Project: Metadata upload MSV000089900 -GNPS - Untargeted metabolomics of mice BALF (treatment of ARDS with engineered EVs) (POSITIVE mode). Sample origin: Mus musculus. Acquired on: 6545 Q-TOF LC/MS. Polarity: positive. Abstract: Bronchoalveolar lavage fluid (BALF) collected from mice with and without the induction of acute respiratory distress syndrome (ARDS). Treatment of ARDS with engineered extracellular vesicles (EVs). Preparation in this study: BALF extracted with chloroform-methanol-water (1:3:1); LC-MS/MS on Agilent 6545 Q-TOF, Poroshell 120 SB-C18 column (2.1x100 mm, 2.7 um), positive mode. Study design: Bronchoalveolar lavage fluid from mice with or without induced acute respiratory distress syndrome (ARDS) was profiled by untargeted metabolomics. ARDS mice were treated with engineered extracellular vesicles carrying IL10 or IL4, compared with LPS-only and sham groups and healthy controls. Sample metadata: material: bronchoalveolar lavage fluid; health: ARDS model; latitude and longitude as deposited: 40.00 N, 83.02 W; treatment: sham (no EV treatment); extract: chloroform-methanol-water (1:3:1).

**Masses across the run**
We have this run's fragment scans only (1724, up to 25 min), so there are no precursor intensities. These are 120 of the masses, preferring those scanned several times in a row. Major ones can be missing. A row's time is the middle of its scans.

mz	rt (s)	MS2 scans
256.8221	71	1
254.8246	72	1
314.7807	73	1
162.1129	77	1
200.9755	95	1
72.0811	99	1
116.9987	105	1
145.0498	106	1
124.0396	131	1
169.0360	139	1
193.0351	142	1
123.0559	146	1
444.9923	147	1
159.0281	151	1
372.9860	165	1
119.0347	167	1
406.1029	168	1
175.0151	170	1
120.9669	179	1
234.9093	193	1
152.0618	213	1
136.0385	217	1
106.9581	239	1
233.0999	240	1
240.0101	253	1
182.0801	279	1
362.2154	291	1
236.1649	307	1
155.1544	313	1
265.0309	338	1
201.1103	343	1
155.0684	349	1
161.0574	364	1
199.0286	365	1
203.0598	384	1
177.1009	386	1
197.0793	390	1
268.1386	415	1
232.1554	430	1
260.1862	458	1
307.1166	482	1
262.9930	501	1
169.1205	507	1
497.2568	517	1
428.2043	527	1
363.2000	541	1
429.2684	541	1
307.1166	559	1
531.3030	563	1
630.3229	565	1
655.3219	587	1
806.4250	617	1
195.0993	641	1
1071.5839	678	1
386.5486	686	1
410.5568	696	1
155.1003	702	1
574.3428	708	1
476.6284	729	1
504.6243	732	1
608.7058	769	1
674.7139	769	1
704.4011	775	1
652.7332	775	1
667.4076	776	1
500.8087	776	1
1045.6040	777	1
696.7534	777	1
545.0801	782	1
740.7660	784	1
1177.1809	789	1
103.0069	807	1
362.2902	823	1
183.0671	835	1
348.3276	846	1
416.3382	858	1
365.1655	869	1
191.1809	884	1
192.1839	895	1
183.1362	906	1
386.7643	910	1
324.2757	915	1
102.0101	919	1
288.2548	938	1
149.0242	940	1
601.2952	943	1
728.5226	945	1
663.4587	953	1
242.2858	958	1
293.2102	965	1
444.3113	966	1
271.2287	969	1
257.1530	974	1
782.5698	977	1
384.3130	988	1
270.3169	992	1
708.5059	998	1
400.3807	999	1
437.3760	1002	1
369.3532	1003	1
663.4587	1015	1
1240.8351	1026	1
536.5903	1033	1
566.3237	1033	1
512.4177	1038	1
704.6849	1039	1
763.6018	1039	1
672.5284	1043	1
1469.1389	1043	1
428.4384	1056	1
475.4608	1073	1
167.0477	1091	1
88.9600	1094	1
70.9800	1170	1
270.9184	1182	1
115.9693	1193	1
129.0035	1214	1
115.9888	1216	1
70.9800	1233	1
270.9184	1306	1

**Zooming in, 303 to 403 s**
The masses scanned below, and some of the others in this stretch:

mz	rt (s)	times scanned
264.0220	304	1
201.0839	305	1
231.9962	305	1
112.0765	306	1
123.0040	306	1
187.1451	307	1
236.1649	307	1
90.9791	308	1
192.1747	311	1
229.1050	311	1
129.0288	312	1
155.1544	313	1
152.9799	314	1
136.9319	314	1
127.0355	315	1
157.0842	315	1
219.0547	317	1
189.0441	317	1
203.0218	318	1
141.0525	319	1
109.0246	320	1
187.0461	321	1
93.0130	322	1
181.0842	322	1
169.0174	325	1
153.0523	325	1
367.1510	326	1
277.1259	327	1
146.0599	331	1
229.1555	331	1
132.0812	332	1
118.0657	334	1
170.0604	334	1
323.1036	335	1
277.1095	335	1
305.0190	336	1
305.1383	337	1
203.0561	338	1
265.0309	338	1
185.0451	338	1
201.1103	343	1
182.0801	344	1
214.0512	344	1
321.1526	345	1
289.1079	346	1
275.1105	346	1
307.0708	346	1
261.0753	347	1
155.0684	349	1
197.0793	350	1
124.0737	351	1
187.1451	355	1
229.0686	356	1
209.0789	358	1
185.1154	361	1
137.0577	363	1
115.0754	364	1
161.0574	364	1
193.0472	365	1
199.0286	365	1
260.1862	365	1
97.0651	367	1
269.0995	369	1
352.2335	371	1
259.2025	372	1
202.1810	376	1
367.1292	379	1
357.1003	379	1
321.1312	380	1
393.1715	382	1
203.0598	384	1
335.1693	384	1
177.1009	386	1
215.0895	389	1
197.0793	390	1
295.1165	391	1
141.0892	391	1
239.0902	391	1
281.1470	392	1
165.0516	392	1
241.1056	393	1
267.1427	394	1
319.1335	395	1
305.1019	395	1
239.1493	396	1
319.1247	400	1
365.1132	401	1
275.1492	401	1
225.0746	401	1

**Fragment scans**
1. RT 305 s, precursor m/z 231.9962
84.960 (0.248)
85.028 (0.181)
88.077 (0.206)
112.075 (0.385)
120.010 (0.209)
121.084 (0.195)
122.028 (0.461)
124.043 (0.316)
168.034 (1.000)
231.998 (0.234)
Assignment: No annotation.

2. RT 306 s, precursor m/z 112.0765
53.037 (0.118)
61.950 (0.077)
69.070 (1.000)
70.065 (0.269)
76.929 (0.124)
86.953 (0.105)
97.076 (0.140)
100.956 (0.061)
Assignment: Likely formula C6H9NO ([M+H]+, ion C6H10NO+). Confidence 0.94.
Ranked candidates for C6H9NO [M+H]+:
  1-methylcyclobut-2-ene-1-carboxamide, CC1(C(N)=O)C=CC1 0.22
  1-isocyanato-2-methylcyclobutane, CC1CCC1N=C=O 0.14
  1-azabicyclo[2.2.1]heptan-2-one, O=C1CC2CCN1C2 0.09
  2,3-dimethylcycloprop-2-ene-1-carboxamide, CC1=C(C)C1C(N)=O 0.07
  other 0.48
Fragment ions:
  m/z 69.070 C5H9+ (loss of HNCO)
  m/z 70.065 C4H8N+ (loss of C2H2O)

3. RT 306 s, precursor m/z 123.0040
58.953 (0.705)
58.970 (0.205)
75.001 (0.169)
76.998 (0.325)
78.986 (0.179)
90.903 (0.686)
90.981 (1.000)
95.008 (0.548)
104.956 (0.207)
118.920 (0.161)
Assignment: Losses from the precursor: CO to 95.008, CH2O2 to 76.998, CH4S to 75.001.

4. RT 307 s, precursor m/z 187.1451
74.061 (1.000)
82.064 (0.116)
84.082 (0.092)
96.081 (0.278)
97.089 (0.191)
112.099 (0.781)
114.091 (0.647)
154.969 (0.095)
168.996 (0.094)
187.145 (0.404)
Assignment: Likely formula C9H18N2O2 ([M+H]+, ion C9H19N2O2+). Confidence 0.86.
Ranked candidates for C9H18N2O2 [M+H]+:
  CC1(C)CC(=NO)CC(C)(C)N1O 0.25
  5-ethyl-3-hydroxy-2,2,4,4-tetramethyl-1-oxidoimidazol-1-ium, CCC1=[N+]([O-])C(C)(C)N(O)C1(C)C 0.11
  3-hydroxy-2,2,4,4,6-pentamethyl-1-oxido-5H-pyrimidin-1-ium, CC1=[N+]([O-])C(C)(C)N(O)C(C)(C)C1 0.07
  CC1=[N+]([O-])C(C)C(C)N(O)C1(C)C 0.05
  other 0.52
Fragment ions:
  m/z 74.061 C3H8NO+ (loss of C6H11NO)
  m/z 84.082 C5H10N+ (loss of C4H9NO2)
  m/z 96.081 C6H10N+ (loss of C3H9NO2)
  m/z 114.091 C6H12NO+ (loss of C3H7NO)
  m/z 187.145 C9H19N2O2+ (precursor)

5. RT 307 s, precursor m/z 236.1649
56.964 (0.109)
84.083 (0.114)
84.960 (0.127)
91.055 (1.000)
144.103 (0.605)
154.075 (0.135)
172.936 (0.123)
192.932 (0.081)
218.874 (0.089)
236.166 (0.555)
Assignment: Likely formula C14H21NO2 ([M+H]+, ion C14H22NO2+). Confidence 0.77.
Ranked candidates for C14H21NO2 [M+H]+:
  [(2S)-1-(2-phenylmethoxyethyl)pyrrolidin-2-yl]methanol, OCC1CCCN1CCOCc1ccccc1 0.10
  other 0.90
Fragment ions:
  m/z 91.055 C7H7+ (loss of C7H15NO2)
  m/z 144.103 C7H14NO2+ (loss of C7H8)
  m/z 236.166 C14H22NO2+ (precursor)

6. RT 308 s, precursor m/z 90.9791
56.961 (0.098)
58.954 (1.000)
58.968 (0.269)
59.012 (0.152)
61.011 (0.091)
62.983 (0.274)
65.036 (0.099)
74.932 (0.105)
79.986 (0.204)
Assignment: Likely inorganic or metal-containing ion. Confidence 0.80.

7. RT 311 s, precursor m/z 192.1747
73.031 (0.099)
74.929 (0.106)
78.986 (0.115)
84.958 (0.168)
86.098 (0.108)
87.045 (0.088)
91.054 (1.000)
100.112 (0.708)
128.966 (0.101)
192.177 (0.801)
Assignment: Tentative formulas, best first: C13H22N+ 0.14.

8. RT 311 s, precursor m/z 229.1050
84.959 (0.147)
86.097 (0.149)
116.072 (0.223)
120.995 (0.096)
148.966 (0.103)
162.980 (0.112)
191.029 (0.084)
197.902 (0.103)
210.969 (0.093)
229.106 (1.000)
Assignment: No confident match or formula.

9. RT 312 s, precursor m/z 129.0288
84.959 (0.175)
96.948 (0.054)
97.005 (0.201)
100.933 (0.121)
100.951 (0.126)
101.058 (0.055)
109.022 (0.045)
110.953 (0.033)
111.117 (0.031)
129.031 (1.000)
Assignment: Likely inorganic or metal-containing ion. A better scan would help confirm this. Confidence 0.78.

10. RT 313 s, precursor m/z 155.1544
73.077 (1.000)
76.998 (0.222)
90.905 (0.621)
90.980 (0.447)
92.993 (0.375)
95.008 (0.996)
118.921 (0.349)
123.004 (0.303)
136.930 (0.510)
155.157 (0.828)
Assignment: Unknown.

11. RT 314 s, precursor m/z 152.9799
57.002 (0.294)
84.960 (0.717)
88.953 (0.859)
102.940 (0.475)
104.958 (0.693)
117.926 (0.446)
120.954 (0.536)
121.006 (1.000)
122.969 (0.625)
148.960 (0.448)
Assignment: Likely inorganic or metal-containing ion. Confidence 0.65.

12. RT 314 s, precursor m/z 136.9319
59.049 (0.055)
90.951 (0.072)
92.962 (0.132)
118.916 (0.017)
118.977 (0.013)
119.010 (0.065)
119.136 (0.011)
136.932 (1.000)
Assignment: Likely inorganic or metal-containing ion. Confidence 0.80.

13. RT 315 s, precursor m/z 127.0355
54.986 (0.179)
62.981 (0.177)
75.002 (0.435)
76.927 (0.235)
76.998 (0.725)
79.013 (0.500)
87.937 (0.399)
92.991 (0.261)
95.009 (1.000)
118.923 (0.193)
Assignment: Reads as magnesium adduct ion (MgC3H7N2O2+). Confidence 0.71.

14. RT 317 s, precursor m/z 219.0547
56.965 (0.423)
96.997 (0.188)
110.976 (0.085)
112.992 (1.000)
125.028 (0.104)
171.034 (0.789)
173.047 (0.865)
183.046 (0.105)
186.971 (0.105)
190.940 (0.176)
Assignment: Reads as calcium adduct ion (CaC7H15O5+). Confidence 0.93.

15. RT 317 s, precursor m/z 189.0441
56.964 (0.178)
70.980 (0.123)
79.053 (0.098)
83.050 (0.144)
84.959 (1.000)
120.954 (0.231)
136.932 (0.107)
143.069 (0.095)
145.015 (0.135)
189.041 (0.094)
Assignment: Unassigned.

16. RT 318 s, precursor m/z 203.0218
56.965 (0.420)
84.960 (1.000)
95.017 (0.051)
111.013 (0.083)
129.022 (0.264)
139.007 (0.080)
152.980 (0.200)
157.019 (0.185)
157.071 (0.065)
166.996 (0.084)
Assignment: Likely inorganic or metal-containing ion. Confidence 0.80.

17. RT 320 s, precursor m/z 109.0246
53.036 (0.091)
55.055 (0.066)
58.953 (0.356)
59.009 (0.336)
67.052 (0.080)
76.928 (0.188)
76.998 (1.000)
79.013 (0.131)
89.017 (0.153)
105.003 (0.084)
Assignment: Losses from the precursor: HF to 89.017, CH2O to 79.013, CH4O to 76.998.

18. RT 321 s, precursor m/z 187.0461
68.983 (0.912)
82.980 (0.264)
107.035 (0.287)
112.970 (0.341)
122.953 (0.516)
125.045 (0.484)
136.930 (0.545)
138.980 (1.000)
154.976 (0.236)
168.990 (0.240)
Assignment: Not annotated.

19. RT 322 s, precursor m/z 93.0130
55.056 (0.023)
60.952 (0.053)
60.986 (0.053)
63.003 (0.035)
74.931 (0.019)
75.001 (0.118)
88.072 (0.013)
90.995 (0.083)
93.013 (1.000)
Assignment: Losses from the precursor: CH2O to 63.003, CH4O to 60.986.

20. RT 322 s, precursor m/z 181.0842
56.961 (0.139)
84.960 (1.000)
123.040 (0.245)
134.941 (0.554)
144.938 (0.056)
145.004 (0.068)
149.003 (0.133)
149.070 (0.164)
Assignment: Best ion formula, uncertain: C8H14NaO3+. This spectrum alone may not be enough to confirm it. Much of the strong signal is not assigned to this ion.

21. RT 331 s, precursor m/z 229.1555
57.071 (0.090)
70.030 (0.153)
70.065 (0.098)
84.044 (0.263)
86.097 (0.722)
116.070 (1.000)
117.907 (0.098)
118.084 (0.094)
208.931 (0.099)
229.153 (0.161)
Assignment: Likely formula C11H20N2O3 ([M+H]+, ion C11H21N2O3+). Confidence 0.98. Class: Carboxylic acids and derivatives.
Ranked candidates for C11H20N2O3 [M+H]+:
  H-Ile-Pro-OH, CCC(C)C(N)C(=O)N1CCCC1C(=O)O 0.13
  Leucylproline, CC(C)CC(N)C(=O)N1CCCC1C(=O)O 0.06
  other 0.81
Fragment ions:
  m/z 57.071 C4H9+ (loss of C7H12N2O3)
  m/z 70.065 C4H8N+ (loss of C7H13NO3)
  m/z 84.044 C4H6NO+ (loss of C7H15NO2)
  m/z 86.097 C5H12N+ (loss of C6H9NO3)
  m/z 116.070 C5H10NO2+ (loss of C6H11NO)
  m/z 229.153 C11H21N2O3+ (precursor)

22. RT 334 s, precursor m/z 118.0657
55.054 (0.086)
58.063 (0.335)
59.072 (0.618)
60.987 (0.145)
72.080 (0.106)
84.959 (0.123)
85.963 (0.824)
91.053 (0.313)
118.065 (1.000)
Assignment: Composition C8H8N+; not identified further.

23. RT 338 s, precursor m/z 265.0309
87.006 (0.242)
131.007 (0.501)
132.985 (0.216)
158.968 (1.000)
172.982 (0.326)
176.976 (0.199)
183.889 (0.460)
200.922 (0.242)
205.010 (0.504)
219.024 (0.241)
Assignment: Losses from the precursor: CH2O2 to 219.024, C2H4O2 to 205.010.

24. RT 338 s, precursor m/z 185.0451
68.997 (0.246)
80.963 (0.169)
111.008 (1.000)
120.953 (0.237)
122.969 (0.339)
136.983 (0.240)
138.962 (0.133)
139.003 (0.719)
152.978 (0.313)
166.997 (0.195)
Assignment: Likely formula C8H8O5 ([M+H]+, ion C8H9O5+). Confidence 0.81.
Fragment ions:
  m/z 68.997 C3HO2+ (loss of C5H8O3)
  m/z 111.008 C5H3O3+ (loss of C3H6O2)

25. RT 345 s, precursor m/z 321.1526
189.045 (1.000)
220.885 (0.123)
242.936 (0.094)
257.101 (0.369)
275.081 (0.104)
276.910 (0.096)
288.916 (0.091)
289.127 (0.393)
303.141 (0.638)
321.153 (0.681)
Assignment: Losses from the precursor: H2O to 303.141, CH4O to 289.127.

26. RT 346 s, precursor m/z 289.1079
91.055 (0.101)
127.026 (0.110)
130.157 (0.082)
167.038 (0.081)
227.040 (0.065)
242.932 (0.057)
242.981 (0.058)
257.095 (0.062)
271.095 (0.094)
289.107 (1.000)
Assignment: Not annotated.

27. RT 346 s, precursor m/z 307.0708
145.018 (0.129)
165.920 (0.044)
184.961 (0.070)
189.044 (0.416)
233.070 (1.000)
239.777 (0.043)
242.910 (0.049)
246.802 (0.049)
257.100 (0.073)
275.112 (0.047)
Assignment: Losses from the precursor: C2H2O3 to 233.070, C6H10O5 to 145.018.

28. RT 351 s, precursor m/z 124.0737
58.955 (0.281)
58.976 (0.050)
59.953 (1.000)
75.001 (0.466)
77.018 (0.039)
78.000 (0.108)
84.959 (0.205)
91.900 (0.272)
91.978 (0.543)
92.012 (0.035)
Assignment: Best ion formula, uncertain: C5H11NNaO+. Another ion of the same compound would help confirm this. Much of the strong signal is not assigned to this ion.

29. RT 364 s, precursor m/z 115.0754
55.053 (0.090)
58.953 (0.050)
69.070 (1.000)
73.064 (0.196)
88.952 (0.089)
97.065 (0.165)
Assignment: Likely formula C6H10O2 ([M+H]+, ion C6H11O2+). Confidence 0.94. Class: Lactones.
Ranked candidates for C6H10O2 [M+H]+:
  Caprolactone, O=C1CCCCCO1 0.38
  5-Hexanolide, CC1CCCC(=O)O1 0.07
  Gamma-Caprolactone, CCC1CCC(=O)O1 0.05
  other 0.50
Fragment ions:
  m/z 69.070 C5H9+ (loss of CH2O2)
  m/z 73.064 C4H9O+ (loss of C2H2O)
  m/z 97.065 C6H9O+ (loss of H2O)

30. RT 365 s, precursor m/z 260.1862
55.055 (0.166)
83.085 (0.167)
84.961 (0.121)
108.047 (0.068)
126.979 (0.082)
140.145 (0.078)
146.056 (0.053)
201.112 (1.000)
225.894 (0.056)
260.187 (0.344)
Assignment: Composition C13H26NO4+; not identified further. Confidence 0.94.
Fragment ions:
  m/z 55.055 C4H7+
  m/z 201.112 C10H17O4+ (loss of C3H9N)
  m/z 260.187 C13H26NO4+ (precursor)

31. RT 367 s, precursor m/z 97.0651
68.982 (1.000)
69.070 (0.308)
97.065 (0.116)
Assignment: Elutes with scan 29, and the two masses fit one molecule, C6H10O2, as [M+H]+ there and [M+H-H2O]+ here. So this ion is probably C6H9O+.

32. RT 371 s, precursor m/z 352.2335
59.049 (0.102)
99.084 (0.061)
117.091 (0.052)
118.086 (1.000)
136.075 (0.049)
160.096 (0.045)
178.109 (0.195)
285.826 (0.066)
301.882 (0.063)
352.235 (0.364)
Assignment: Tentative formulas, best first: C16H34NO7+ 0.41.

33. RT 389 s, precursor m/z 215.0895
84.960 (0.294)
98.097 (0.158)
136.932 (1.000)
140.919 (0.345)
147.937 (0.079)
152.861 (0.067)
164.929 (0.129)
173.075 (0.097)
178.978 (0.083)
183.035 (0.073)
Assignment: Unassigned.

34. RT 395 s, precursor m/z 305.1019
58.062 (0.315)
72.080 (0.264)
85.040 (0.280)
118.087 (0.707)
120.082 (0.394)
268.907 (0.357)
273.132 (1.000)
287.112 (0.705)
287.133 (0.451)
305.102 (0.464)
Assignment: No annotation.

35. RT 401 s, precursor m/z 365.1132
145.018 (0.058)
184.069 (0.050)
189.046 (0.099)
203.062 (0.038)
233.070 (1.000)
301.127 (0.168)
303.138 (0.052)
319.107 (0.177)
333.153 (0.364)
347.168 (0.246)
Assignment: Losses from the precursor: CH2O2 to 319.107, C5H8O4 to 233.070.

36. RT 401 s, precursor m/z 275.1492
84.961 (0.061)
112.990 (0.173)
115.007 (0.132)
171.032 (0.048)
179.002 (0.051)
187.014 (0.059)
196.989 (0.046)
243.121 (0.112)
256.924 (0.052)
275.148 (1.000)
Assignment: No annotation.

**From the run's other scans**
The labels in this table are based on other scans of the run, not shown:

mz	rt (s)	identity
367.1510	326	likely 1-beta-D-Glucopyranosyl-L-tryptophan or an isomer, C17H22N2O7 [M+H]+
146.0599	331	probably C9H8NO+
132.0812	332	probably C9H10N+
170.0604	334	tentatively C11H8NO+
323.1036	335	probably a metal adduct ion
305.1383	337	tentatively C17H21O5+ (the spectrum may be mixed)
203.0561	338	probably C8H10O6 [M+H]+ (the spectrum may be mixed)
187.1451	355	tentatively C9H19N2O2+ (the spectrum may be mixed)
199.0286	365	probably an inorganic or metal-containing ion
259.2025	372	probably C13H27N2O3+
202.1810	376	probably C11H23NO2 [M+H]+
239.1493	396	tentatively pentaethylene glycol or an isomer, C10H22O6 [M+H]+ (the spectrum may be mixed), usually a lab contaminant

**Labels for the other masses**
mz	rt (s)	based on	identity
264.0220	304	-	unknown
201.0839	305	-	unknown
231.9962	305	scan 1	unknown
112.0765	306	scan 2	probably C6H9NO [M+H]+
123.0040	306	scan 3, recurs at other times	unknown (perhaps background, or a peak's tail)
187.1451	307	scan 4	probably C9H18N2O2 [M+H]+
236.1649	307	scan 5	probably C14H21NO2 [M+H]+
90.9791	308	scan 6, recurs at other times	probably an inorganic or metal-containing ion (perhaps background, or a peak's tail)
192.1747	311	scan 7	unknown
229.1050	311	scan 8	unknown
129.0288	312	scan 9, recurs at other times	probably an inorganic or metal-containing ion (perhaps background, or a peak's tail)
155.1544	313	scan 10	unknown
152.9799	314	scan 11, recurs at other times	probably an inorganic or metal-containing ion (perhaps background, or a peak's tail)
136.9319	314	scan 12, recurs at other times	probably an inorganic or metal-containing ion (perhaps background, or a peak's tail)
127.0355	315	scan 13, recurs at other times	probably a magnesium adduct ion (perhaps background, or a peak's tail)
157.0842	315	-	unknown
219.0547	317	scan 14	probably a calcium adduct ion
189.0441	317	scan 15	unknown
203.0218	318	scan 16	probably an inorganic or metal-containing ion
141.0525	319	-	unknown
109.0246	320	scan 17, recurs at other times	unknown (perhaps background, or a peak's tail)
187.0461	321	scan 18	unknown
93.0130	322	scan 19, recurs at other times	unknown (perhaps background, or a peak's tail)
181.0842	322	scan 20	tentatively C8H14NaO3+ (the spectrum may be mixed)
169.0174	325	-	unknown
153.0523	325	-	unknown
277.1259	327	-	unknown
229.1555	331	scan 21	probably C11H20N2O3 [M+H]+
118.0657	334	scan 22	probably C8H8N+
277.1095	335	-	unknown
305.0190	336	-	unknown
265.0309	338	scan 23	unknown
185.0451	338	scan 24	probably C8H8O5 [M+H]+
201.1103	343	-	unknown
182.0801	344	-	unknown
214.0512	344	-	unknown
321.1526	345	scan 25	unknown
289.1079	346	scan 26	unknown
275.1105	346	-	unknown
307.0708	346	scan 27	unknown
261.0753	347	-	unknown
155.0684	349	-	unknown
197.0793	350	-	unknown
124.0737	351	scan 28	tentatively C5H11NNaO+ (the spectrum may be mixed)
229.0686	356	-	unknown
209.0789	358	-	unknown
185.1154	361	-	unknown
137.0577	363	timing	probably [M+Na]+ of the molecule that gives 115.0754 (C6H10O2)
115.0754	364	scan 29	probably C6H10O2 [M+H]+
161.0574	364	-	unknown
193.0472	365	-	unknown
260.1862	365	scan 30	C13H26NO4+
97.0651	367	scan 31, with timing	probably [M+H-H2O]+ of the molecule that gives 115.0754 (C6H10O2)
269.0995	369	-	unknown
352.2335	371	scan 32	unknown
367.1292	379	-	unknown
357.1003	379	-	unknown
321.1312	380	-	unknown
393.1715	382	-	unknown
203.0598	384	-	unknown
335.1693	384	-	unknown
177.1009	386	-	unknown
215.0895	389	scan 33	unknown
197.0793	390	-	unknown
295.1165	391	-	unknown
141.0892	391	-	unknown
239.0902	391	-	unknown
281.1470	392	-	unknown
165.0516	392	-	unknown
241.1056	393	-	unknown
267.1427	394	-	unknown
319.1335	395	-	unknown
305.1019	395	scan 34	unknown
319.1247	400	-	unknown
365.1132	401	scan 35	unknown
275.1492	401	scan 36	unknown
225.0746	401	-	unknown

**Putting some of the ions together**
- At 364 s, 3 masses probably come from one molecule, C6H10O2: 115.0754 [M+H]+, 137.0577 [M+Na]+ and 97.0651 [M+H-H2O]+.